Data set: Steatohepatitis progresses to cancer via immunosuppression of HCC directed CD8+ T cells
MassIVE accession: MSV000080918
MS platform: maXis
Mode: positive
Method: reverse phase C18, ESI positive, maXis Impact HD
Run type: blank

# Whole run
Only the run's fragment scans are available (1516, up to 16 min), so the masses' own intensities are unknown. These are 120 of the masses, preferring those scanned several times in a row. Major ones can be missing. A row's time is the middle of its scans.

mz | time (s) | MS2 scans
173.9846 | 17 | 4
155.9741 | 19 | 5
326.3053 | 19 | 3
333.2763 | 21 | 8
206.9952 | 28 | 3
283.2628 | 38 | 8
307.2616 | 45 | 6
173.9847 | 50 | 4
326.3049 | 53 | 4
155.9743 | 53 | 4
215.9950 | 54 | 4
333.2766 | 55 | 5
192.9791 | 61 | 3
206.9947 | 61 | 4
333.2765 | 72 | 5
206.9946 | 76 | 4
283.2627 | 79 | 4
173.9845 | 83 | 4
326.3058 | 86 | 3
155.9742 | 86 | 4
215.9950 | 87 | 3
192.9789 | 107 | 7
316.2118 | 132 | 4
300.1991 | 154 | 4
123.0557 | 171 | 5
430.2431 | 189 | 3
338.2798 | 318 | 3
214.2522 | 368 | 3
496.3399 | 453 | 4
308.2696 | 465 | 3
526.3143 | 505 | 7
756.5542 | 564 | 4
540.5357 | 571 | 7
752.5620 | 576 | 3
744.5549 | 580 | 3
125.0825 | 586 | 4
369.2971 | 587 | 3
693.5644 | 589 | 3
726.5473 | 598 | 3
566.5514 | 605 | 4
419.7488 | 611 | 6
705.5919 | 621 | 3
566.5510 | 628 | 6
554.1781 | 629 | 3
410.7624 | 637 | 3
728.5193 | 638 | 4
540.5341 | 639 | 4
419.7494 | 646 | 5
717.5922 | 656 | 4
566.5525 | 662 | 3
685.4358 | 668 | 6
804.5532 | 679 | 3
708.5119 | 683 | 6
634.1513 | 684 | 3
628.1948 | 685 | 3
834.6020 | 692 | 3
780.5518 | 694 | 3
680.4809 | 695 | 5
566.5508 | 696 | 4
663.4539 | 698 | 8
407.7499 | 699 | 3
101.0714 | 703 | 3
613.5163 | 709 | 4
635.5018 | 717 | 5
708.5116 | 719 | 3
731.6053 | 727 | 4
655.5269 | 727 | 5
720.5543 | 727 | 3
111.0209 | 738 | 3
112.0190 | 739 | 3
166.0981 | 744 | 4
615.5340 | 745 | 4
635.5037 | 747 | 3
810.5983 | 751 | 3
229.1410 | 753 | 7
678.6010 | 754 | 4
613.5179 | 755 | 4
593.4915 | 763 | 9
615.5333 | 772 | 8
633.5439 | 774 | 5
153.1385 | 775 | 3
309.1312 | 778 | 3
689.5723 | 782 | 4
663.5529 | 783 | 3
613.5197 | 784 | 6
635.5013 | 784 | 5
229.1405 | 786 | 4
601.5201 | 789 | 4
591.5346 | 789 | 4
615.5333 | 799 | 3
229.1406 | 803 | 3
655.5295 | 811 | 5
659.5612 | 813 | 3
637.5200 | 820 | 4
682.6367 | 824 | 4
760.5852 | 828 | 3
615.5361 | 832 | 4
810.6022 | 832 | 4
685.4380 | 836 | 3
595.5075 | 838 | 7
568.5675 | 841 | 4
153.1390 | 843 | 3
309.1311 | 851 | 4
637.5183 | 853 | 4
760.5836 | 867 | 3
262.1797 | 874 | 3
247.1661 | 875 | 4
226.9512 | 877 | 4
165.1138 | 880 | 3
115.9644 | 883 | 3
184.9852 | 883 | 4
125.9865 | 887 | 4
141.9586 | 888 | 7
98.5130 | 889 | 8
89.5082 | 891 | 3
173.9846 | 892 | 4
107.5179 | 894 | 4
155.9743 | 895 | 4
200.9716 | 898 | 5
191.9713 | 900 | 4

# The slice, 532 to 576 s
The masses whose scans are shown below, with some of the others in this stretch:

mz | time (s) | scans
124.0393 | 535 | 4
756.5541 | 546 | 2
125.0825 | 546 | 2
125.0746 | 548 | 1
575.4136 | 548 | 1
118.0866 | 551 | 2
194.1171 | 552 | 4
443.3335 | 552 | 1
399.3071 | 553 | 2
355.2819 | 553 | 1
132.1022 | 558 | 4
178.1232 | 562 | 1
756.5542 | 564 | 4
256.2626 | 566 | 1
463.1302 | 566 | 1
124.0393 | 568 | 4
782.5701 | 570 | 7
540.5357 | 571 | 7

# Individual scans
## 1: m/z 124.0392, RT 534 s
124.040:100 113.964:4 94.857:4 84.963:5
Best ion formula, uncertain: C6H6NO2+. This scan alone may not settle the call.

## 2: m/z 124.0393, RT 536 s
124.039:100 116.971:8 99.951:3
Best ion formula, uncertain: C6H6NO2+. This scan alone may not settle the call.

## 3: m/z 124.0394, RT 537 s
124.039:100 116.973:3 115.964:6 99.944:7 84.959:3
Best ion formula, uncertain: C6H6NO2+. This scan alone may not settle the call.

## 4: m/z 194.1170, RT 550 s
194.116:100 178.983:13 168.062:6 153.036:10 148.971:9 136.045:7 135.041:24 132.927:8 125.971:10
The ion is C11H16NO2+. This scan alone may not settle the call.

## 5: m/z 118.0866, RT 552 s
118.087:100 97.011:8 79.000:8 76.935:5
Best ion formula, uncertain: C5H12NO2+. This scan alone may not settle the call.

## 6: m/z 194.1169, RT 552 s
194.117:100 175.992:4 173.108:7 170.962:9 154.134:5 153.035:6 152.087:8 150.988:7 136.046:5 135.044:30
Mass differences fit C3H9N to 135.044. The ion is C11H16NO2+. This scan alone may not settle the call.

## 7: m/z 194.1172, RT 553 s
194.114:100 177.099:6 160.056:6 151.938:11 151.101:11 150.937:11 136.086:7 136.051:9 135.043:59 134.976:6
Mass differences fit C3H9N to 135.043. Formula candidates: C11H16NO2+, score 0.27.

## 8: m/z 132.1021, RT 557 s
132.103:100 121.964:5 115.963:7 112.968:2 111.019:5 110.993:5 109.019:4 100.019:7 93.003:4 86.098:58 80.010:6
Likely formula C6H13NO2 ([M+H]+, ion C6H14NO2+). Estimated probability 0.93. Likely class: Carboxylic acids and derivatives. This scan alone may not settle the call.
Structure candidates for C6H13NO2 [M+H]+, most likely first:
- 0.47 Leucine, CC(C)CC(N)C(=O)O
- 0.06 Isoleucine, CCC(C)C(N)C(=O)O
- 0.47 not listed

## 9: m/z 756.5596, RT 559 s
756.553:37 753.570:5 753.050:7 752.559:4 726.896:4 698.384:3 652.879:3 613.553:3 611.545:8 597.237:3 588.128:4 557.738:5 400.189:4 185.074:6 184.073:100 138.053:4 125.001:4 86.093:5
Likely the lipid PC 34:3 (C42H78NO8P, [M+H]+). Estimated probability 0.74.

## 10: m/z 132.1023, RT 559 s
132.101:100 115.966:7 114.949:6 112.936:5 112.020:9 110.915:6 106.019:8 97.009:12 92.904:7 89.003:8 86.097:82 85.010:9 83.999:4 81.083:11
Mass differences fit CH2O2 to 86.097. Likely formula C6H13NO2 ([M+H]+, ion C6H14NO2+). Estimated probability 0.93. Likely class: Carboxylic acids and derivatives. This scan alone may not settle the call.
Structure candidates for C6H13NO2 [M+H]+, most likely first:
- 0.47 Leucine, CC(C)CC(N)C(=O)O
- 0.06 Isoleucine, CCC(C)C(N)C(=O)O
- 0.47 not listed

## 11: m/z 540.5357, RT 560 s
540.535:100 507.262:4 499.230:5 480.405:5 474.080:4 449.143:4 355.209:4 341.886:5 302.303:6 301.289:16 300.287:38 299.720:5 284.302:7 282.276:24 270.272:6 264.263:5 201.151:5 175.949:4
Best ion formula, uncertain: C34H70NO3+. This scan alone may not settle the call.

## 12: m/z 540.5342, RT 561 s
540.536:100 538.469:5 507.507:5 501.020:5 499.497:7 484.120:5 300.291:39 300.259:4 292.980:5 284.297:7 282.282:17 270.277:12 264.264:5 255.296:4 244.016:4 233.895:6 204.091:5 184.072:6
Best ion formula, uncertain: C34H70NO3+. This scan alone may not settle the call.

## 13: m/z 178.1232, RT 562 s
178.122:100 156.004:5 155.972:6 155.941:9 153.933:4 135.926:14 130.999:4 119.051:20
Mass differences fit C3H9N to 119.051. The ion is C11H16NO+. This scan alone may not settle the call.

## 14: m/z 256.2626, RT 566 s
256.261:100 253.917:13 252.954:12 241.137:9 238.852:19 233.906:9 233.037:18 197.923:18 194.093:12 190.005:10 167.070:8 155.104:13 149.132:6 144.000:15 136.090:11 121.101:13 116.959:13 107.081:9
Best ion formula, uncertain: C16H34NO+. This scan alone may not settle the call. Much of the strong signal is not assigned to this ion.

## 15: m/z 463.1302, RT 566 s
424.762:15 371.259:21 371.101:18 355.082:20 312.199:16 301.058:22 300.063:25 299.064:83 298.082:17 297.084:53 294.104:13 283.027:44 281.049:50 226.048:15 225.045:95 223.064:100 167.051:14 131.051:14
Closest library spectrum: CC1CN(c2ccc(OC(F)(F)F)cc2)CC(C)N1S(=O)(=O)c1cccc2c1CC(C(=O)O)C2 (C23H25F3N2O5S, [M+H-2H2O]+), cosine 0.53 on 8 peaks; too weak to name it.

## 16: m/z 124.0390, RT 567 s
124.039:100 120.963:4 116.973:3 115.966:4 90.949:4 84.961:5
Best ion formula, uncertain: C6H6NO2+. This scan alone may not settle the call.

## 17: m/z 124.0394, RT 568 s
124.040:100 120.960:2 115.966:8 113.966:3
Best ion formula, uncertain: C6H6NO2+. This scan alone may not settle the call.

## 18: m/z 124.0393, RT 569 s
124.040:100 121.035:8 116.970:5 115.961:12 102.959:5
Best ion formula, uncertain: C6H6NO2+. This scan alone may not settle the call.

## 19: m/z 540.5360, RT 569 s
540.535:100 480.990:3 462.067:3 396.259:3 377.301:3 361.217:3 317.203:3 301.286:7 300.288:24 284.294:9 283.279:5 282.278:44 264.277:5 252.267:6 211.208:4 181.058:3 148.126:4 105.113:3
Fragment formulas: 300.288 C18H38NO2+, 282.278 C18H36NO+. Best ion formula, uncertain: C34H70NO3+. Estimated probability 0.57.

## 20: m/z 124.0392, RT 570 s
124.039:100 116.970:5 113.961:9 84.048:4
The ion is C6H6NO2+. This scan alone may not settle the call.

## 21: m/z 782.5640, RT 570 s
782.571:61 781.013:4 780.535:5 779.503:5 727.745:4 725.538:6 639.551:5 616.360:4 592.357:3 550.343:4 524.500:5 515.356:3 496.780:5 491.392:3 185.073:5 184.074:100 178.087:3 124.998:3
Likely formula C44H80NO8P ([M+H]+, ion C44H81NO8P+). Estimated probability 0.90. Likely class: Glycerophospholipids.

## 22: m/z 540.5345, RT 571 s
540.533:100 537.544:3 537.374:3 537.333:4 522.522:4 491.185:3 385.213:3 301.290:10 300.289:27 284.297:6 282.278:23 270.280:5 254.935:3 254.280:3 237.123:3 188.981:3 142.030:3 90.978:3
Mass differences fit H2O to 522.522. Fragments: 300.289 C18H38NO2+, 284.297 C18H38NO+, 282.278 C18H36NO+. Best ion formula, uncertain: C34H70NO3+. Estimated probability 0.57.

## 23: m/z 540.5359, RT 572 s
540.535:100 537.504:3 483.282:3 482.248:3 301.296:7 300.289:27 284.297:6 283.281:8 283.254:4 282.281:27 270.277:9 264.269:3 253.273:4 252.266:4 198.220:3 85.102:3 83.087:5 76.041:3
Best ion formula, uncertain: C34H70NO3+. This scan alone may not settle the call. Estimated probability 0.83.

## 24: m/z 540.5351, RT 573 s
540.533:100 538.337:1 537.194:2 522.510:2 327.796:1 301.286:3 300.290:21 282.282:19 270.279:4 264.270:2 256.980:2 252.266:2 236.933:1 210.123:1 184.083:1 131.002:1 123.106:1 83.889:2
Best ion formula, uncertain: C34H70NO3+. Estimated probability 0.54.

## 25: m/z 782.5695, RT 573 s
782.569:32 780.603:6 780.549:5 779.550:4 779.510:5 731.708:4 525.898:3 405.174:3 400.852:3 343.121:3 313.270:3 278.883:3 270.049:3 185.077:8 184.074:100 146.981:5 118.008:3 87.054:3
Best ion formula, uncertain: C44H81NO8P+. Estimated probability 0.57. Likely class: Glycerophospholipids.

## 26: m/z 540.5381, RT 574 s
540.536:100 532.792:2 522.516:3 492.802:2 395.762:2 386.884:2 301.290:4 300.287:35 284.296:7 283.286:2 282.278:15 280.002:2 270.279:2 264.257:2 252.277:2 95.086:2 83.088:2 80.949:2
Best ion formula, uncertain: C34H70NO3+. This scan alone may not settle the call. Estimated probability 0.78.

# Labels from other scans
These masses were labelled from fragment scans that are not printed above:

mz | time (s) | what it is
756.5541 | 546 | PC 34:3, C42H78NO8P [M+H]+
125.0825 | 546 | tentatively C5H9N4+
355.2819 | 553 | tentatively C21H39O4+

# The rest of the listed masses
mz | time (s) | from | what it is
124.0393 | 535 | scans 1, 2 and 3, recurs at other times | tentatively C6H6NO2+ (perhaps background, or a peak's tail)
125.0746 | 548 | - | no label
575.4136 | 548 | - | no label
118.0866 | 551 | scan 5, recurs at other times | tentatively C5H12NO2+ (perhaps background, or a peak's tail)
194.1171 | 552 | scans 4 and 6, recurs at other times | probably C11H16NO2+ (perhaps background, or a peak's tail)
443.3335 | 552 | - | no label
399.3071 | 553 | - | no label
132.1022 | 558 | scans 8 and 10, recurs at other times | probably C6H13NO2 [M+H]+ (perhaps background, or a peak's tail)
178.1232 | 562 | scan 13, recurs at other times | probably C11H16NO+ (perhaps background, or a peak's tail)
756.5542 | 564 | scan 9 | likely PC 34:3, C42H78NO8P [M+H]+
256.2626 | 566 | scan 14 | tentatively C16H34NO+ (the spectrum may be mixed)
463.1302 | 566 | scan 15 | no label
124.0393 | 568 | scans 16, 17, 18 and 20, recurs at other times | tentatively C6H6NO2+ (perhaps background, or a peak's tail)
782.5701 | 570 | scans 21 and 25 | probably C44H80NO8P [M+H]+
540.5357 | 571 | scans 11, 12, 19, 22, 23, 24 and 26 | tentatively C34H70NO3+